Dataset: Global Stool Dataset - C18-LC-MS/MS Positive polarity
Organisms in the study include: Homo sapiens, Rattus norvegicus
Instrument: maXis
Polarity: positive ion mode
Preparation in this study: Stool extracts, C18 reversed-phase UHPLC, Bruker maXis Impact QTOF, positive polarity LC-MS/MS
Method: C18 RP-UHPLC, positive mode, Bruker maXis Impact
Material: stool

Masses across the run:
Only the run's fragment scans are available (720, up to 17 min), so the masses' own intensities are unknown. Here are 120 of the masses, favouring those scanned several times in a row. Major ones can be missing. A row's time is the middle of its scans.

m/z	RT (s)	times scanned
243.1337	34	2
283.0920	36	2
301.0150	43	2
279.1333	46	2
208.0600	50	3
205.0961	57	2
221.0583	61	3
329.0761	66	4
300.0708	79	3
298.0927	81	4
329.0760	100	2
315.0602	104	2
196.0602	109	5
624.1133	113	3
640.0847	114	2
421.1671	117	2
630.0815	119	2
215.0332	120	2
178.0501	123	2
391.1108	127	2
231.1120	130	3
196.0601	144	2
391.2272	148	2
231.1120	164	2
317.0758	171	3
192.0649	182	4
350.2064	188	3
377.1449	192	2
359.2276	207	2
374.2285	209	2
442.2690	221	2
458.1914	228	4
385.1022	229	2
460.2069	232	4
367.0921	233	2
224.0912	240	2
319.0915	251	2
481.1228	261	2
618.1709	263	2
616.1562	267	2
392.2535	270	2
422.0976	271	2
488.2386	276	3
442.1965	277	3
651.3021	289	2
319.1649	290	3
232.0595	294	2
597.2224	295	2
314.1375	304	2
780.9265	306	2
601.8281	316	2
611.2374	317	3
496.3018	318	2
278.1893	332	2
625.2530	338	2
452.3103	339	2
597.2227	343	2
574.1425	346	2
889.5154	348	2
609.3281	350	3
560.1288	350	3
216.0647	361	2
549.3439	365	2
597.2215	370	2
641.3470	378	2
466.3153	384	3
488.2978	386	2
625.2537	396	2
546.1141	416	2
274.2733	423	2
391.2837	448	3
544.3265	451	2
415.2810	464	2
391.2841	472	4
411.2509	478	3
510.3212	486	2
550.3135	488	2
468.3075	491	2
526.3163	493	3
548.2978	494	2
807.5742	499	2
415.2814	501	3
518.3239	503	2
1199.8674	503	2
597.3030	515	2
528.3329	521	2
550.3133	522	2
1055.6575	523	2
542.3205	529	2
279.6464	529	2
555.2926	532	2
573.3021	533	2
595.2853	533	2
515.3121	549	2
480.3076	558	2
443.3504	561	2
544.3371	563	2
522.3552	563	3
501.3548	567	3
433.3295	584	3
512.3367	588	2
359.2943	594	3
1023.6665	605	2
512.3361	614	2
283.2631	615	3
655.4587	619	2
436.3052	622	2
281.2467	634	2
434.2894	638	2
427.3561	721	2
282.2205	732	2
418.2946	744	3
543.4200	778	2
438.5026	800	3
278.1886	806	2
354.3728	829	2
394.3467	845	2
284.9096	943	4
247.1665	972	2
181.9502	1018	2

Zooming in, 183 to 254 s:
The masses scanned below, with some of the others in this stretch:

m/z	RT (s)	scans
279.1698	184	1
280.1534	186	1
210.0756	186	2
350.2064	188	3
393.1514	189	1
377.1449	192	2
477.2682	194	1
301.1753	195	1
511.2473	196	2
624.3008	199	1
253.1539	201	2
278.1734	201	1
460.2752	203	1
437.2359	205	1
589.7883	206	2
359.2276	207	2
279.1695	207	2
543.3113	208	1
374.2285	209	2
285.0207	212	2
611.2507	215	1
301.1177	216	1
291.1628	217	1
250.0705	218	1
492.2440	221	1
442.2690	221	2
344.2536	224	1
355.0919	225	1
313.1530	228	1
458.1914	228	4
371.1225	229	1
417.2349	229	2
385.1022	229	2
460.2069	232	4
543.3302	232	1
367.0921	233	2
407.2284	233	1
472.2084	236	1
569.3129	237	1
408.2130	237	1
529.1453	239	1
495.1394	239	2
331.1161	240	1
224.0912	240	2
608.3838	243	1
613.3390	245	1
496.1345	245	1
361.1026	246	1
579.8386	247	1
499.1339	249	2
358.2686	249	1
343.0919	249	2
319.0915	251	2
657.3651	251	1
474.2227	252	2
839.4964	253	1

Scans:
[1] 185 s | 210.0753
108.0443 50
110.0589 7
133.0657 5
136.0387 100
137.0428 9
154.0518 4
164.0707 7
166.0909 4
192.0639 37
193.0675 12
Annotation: [M+H]+ of C10H11NO4, probably 2-hydroxy-5-(propanoylamino)benzoic acid, CCC(=O)Nc1ccc(O)c(C(=O)O)c1. Class: Benzene and substituted derivatives.
Structure candidates for C10H11NO4 [M+H]+, most likely first:
0.77 2-hydroxy-5-(propanoylamino)benzoic acid, CCC(=O)Nc1ccc(O)c(C(=O)O)c1
0.23 not listed

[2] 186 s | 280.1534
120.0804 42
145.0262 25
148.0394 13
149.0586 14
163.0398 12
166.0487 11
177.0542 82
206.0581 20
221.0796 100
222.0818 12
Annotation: Peaks explained: 221.0796 C12H13O4+, 177.0542 C10H9O3+, 120.0804 C8H10N+. [M]+ of C15H22NO4, probably Feruloylcholine, COc1cc(C=CC(=O)OCC[N+](C)(C)C)ccc1O. Class: Cinnamic acids and derivatives.
Structure candidates for C15H22NO4 [M]+, most likely first:
0.71 Feruloylcholine, COc1cc(C=CC(=O)OCC[N+](C)(C)C)ccc1O
0.05 COc1ccc(C=CC(=O)OCC[N+](C)(C)C)cc1O
0.24 not listed

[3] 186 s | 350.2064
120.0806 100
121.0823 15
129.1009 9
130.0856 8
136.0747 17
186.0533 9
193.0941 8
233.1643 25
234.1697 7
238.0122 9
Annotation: C18H28N3O4+; most likely C18H27N3O4 as [M+H]+. No structure assigned.
Structure candidates for C18H27N3O4 [M+H]+, most likely first:
0.23 Phe-Ile-Ala, CCC(C)C(NC(=O)C(N)Cc1ccccc1)C(=O)NC(C)C(=O)O
0.22 Phe-Ala-Ile, CCC(C)C(NC(=O)C(C)NC(=O)C(N)Cc1ccccc1)C(=O)O
0.04 Phe-Leu-Ala, CC(C)CC(NC(=O)C(N)Cc1ccccc1)C(=O)NC(C)C(=O)O
0.51 not listed

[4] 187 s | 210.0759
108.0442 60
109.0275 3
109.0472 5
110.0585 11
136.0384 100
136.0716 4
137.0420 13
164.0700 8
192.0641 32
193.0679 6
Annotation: The ion is C10H12NO4+. Class: Benzene and substituted derivatives.

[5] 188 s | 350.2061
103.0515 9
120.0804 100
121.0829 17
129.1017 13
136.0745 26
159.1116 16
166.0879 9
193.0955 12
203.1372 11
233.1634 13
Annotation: Assigned product ions: 159.1116 C7H15N2O2+, 136.0745 C8H10NO+, 120.0804 C8H10N+. C18H28N3O4+; most likely C18H27N3O4 as [M+H]+. No structure assigned.
Structure candidates for C18H27N3O4 [M+H]+, most likely first:
0.15 Phe-Ala-Ile, CCC(C)C(NC(=O)C(C)NC(=O)C(N)Cc1ccccc1)C(=O)O
0.06 Phe-Ile-Ala, CCC(C)C(NC(=O)C(N)Cc1ccccc1)C(=O)NC(C)C(=O)O
0.04 Phe-Leu-Ala, CC(C)CC(NC(=O)C(N)Cc1ccccc1)C(=O)NC(C)C(=O)O
0.75 not listed

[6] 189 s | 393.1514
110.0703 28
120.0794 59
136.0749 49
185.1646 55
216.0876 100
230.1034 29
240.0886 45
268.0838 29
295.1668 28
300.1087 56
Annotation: Best ion formula, uncertain: C16H21N6O6+.
Structure candidates for C16H20N6O6 [M+H]+, most likely first:
0.23 COC(=O)NC(C(=O)OC)C(O)Cc1c(C)nc2n(C)c3nc[nH]c3c(=O)n12
0.77 not listed

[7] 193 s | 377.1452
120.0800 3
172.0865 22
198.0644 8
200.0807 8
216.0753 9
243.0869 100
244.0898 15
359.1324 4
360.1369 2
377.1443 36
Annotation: Level 3: C17H20N4O6 | [M+H]+ | Riboflavin or isomer | Cc1cc2nc3c(=O)[nH]c(=O)nc-3n(CC(O)C(O)C(O)CO)c2cc1C. (Pteridines and derivatives)

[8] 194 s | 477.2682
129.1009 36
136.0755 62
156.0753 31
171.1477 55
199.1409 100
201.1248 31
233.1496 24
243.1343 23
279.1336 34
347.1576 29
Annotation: C24H37N4O6+; most likely C24H36N4O6 as [M+H]+. No structure assigned. This scan alone may not settle the call.
Structure candidates for C24H36N4O6 [M+H]+, most likely first:
0.15 CC(C)C(N)C(=O)NC(C(=O)NC(Cc1ccc(O)cc1)C(=O)N1CCCC1C(=O)O)C(C)C (in silico)
0.85 not listed

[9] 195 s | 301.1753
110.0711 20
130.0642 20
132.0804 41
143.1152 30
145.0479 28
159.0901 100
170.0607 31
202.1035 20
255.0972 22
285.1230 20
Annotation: Unknown.

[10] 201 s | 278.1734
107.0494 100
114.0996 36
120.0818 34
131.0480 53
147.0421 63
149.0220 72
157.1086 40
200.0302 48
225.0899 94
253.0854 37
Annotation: By mass alone: 107.0494 C7H7O+.

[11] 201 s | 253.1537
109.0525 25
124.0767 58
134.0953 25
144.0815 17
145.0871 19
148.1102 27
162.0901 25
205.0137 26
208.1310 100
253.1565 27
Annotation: Losses from the precursor: CH3NO to 208.1310, C3H9NO2 to 162.0901. By mass alone: 134.0953 C9H12N+.

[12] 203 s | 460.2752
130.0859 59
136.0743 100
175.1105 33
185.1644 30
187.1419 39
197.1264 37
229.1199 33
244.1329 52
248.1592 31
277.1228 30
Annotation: Unassigned.

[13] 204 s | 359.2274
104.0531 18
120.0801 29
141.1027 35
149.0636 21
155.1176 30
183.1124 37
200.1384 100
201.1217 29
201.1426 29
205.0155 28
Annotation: [M+H]+ of C16H30N4O5; a weak lead is Asn-Ile-Leu, CCC(C)C(NC(=O)C(N)CC(N)=O)C(=O)NC(CC(C)C)C(=O)O or something close to it. This scan alone may not settle the call.

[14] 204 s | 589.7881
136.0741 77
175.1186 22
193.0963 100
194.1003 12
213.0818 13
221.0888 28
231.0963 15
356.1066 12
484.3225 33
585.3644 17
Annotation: No confident match or formula.

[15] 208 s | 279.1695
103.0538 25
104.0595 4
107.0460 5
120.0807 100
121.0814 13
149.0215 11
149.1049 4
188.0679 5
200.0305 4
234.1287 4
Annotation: Fragments: 120.0807 C8H10N+, 103.0538 C8H7+. [M+H]+ of C15H22N2O3; a weak lead is Phenylalanylisoleucine, CCC(C)C(NC(=O)C(N)Cc1ccccc1)C(=O)O or something close to it. Class: Carboxylic acids and derivatives.
Structure candidates for C15H22N2O3 [M+H]+, most likely first:
0.16 Phenylalanylisoleucine, CCC(C)C(NC(=O)C(N)Cc1ccccc1)C(=O)O
0.13 H-Phe-Leu-OH, CC(C)CC(NC(=O)C(N)Cc1ccccc1)C(=O)O
0.71 not listed

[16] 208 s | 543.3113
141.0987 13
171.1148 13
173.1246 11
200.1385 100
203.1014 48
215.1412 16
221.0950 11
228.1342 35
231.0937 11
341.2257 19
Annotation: Unassigned.

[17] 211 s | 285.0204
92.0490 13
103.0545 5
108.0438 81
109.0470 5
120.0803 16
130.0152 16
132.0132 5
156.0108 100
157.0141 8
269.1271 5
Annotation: [M+H]+ of C10H9ClN4O2S, probably Sulfachloropyridazine, Nc1ccc(S(=O)(=O)Nc2ccc(Cl)nn2)cc1. Class: Benzene and substituted derivatives.
Structure candidates for C10H9ClN4O2S [M+H]+, most likely first:
0.88 Sulfachloropyridazine, Nc1ccc(S(=O)(=O)Nc2ccc(Cl)nn2)cc1
0.04 Sulfaclozine, Nc1ccc(S(=O)(=O)Nc2cncc(Cl)n2)cc1
0.08 not listed

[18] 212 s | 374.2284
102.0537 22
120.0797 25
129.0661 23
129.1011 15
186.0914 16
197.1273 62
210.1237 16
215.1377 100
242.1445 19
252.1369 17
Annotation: Peaks explained: 215.1377 C10H19N2O3+, 210.1237 C10H16N3O2+, 197.1273 C10H17N2O2+, 129.0661 C5H9N2O2+, 120.0797 C8H10N+, 102.0537 C4H8NO2+. Best ion formula, uncertain: C17H32N3O6+.
Structure candidates for C17H31N3O6 [M+H]+, most likely first:
0.15 Glu-Ile-Leu, CCC(C)C(NC(=O)C(N)CCC(=O)O)C(=O)NC(CC(C)C)C(=O)O
0.04 Leu-Glu-Leu, CC(C)CC(N)C(=O)NC(CCC(=O)O)C(=O)NC(CC(C)C)C(=O)O
0.03 Leu-Glu-Ile, CCC(C)C(NC(=O)C(CCC(=O)O)NC(=O)C(N)CC(C)C)C(=O)O
0.78 not listed

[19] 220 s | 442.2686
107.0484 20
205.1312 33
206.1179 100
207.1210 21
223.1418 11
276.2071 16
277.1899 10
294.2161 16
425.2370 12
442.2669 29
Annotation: C25H36N3O4+; most likely C25H35N3O4 as [M+H]+. No structure assigned. Class: Phenols. This scan alone may not settle the call.
Structure candidates for C25H35N3O4 [M+H]+, most likely first:
0.08 O=C(CCc1ccc(O)cc1)NCCCCNCCCNC(=O)CCc1ccc(O)cc1 (in silico)
0.07 NCCCCN(CCCNC(=O)CCc1ccc(O)cc1)C(=O)CCc1ccc(O)cc1 (in silico)
0.85 not listed

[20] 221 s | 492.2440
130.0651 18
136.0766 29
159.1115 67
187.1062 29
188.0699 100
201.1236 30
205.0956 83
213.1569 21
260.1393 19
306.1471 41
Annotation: C23H34N5O7+; most likely C23H33N5O7 as [M+H]+. No structure assigned. This scan alone may not settle the call.
Structure candidates for C23H33N5O7 [M+H]+, most likely first:
0.16 CC(C)C(NC(=O)C(N)CO)C(=O)NC(C(=O)NC(Cc1c[nH]c2ccccc12)C(=O)O)C(C)O (in silico)
0.84 not listed

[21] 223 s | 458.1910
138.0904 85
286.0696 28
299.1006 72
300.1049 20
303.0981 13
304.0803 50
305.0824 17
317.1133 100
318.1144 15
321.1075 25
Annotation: Best ion formula, uncertain: C23H28N3O7+.

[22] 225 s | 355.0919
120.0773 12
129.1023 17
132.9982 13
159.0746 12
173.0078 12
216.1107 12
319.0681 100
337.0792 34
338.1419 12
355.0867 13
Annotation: Best ion formula, uncertain: C18H15N2O6+. This scan alone may not settle the call.

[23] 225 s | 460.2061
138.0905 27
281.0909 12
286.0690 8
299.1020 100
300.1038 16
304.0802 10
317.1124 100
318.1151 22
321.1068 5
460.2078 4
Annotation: Best ion formula, uncertain: C23H30N3O7+.

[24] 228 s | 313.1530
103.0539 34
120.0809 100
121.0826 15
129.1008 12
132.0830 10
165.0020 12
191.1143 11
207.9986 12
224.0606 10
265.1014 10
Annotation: Fragment formulas: 129.1008 C6H13N2O+, 120.0809 C8H10N+, 103.0539 C8H7+. Best ion formula, uncertain: C18H21N2O3+.
Structure candidates for C18H20N2O3 [M+H]+, most likely first:
0.38 Phe-Phe, NC(Cc1ccccc1)C(=O)NC(Cc1ccccc1)C(=O)O
0.62 not listed

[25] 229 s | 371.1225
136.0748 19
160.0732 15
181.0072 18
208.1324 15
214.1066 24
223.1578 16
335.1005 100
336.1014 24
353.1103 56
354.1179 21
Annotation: Best ion formula, uncertain: C19H19N2O6+.

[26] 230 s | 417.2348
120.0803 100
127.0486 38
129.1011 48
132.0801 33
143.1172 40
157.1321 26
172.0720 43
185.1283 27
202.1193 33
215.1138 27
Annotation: By mass alone: 132.0801 C9H10N+, 120.0803 C8H10N+.

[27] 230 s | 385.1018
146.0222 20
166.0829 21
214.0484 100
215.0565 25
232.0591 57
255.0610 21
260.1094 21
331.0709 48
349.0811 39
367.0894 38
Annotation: Tentative formulas, best first: C19H17N2O7+, score 0.77. The first would be C19H16N2O7 as [M+H]+. Losses from the precursor: H2O to 367.0894, 2 H2O to 349.0811, 3 H2O to 331.0709.

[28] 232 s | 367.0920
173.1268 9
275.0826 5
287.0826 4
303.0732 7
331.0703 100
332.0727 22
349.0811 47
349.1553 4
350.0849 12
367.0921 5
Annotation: Tentative formulas, best first: C17H17F2N2O3S+, score 0.69. The first would be C17H16F2N2O3S as [M+H]+. Losses from the precursor: H2O to 349.0811, 2 H2O to 331.0703.

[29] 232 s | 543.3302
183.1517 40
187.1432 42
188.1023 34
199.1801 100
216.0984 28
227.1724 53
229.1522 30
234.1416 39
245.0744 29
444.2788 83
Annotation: No confident match or formula.

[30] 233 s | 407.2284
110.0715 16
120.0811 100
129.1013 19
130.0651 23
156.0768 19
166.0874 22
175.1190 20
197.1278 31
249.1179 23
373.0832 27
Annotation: Best ion formula, uncertain: C20H31N4O5+. This scan alone may not settle the call.

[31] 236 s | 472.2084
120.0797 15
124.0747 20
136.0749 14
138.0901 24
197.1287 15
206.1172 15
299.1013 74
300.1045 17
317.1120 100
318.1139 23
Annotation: By mass alone: 120.0797 C8H10N+.

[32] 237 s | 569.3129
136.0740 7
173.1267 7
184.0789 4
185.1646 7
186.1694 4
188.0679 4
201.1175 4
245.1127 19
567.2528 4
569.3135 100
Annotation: Best ion formula, uncertain: C24H50NaO13+. This ion alone may not settle the call.

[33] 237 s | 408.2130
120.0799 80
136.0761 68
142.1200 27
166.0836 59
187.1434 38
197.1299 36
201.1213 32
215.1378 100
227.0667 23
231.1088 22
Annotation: C20H30N3O6+; most likely C20H29N3O6 as [M+H]+. No structure assigned.
Structure candidates for C20H29N3O6 [M+H]+, most likely first:
0.07 Glu-Ile-Phe, CCC(C)C(NC(=O)C(N)CCC(=O)O)C(=O)NC(Cc1ccccc1)C(=O)O
0.04 Leu-Glu-Phe, CC(C)CC(N)C(=O)NC(CCC(=O)O)C(=O)NC(Cc1ccccc1)C(=O)O
0.89 not listed

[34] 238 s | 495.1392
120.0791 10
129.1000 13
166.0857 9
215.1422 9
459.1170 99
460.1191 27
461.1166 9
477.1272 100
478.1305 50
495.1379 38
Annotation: Losses from the precursor: H2O to 477.1272, 2 H2O to 459.1170.

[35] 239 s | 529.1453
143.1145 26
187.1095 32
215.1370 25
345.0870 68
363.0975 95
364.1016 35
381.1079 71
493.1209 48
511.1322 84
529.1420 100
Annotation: Losses from the precursor: H2O to 511.1322, 2 H2O to 493.1209.

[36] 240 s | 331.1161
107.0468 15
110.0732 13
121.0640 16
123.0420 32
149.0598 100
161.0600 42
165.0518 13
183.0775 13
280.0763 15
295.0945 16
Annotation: Assigned ions: 295.0945 C18H15O4+, 161.0600 C10H9O2+, 149.0598 C9H9O2+, 121.0640 C8H9O+. C18H19O6+; most likely C18H18O6 as [M+H]+. No structure assigned.

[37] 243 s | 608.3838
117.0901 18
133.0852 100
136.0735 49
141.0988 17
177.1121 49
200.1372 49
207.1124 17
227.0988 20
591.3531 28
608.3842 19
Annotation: The ion is C26H58NO14+. This scan alone may not settle the call.

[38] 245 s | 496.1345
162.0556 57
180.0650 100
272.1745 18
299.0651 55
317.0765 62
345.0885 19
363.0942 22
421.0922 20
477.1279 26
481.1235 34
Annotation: Not annotated.

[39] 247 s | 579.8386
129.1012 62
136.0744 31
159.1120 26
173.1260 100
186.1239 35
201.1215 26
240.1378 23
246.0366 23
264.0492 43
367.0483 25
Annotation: No confident match or formula.

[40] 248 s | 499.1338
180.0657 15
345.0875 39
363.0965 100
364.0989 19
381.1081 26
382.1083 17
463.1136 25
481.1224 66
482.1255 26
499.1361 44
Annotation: Tentative formulas, best first: C22H24N2NaO10+, score 0.17. Losses from the precursor: H2O to 481.1224, 2 H2O to 463.1136.

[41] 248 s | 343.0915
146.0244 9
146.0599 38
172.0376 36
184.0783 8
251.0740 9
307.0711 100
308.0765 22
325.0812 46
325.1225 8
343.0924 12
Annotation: Peaks explained: 325.0812 C17H13N2O5+, 307.0711 C17H11N2O4+, 146.0599 C9H8NO+. C17H15N2O6+; most likely C17H14N2O6 as [M+H]+. No structure assigned.

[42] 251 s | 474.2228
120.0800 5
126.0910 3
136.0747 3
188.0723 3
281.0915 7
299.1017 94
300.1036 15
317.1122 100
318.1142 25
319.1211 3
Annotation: The ion is C24H32N3O7+.

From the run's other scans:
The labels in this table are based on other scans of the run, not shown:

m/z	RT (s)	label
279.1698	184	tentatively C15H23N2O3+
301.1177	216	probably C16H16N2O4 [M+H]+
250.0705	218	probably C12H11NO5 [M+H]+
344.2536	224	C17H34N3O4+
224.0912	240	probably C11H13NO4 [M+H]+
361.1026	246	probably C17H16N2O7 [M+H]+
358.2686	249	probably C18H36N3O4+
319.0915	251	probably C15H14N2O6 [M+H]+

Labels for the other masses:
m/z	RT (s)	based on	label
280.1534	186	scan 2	likely Feruloylcholine, C15H22NO4 [M]+
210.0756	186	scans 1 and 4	likely 2-hydroxy-5-(propanoylamino)benzoic acid, C10H11NO4 [M+H]+
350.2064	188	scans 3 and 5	probably C18H27N3O4 [M+H]+
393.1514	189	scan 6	tentatively C16H21N6O6+
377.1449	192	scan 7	tentatively Riboflavin or an isomer, C17H20N4O6 [M+H]+
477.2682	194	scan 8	probably C24H36N4O6 [M+H]+
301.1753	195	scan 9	no label
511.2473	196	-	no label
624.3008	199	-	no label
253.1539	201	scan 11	no label
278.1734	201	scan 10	no label
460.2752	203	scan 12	no label
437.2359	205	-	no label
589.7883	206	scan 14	no label
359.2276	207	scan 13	tentatively Asn-Ile-Leu or an isomer, C16H30N4O5 [M+H]+
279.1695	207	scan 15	tentatively Phenylalanylisoleucine or an isomer, C15H22N2O3 [M+H]+
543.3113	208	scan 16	no label
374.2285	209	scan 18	tentatively C17H32N3O6+
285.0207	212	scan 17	likely Sulfachloropyridazine, C10H9ClN4O2S [M+H]+, often an added standard
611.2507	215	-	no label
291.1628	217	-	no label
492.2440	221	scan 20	probably C23H33N5O7 [M+H]+
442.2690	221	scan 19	probably C25H35N3O4 [M+H]+
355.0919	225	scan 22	tentatively C18H15N2O6+
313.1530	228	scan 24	tentatively C18H21N2O3+
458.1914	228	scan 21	tentatively C23H28N3O7+
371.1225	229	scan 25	tentatively C19H19N2O6+
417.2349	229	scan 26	no label
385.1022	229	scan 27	no label
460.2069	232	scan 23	tentatively C23H30N3O7+
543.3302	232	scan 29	no label
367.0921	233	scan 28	no label
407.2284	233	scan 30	tentatively C20H31N4O5+
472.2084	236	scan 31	no label
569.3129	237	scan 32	tentatively C24H50NaO13+, in a PEG-type series, so probably a contaminant
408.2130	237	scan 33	probably C20H29N3O6 [M+H]+
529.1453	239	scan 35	no label
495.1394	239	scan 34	no label
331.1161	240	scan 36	probably C18H18O6 [M+H]+
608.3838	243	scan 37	probably C26H58NO14+
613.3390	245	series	likely a PEG-type polymer or detergent, one of a series with steps of C2H4O
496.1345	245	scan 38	no label
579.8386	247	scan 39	no label
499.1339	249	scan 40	no label
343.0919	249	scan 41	probably C17H14N2O6 [M+H]+
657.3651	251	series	likely a PEG-type polymer or detergent, one of a series with steps of C2H4O
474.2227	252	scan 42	C24H32N3O7+
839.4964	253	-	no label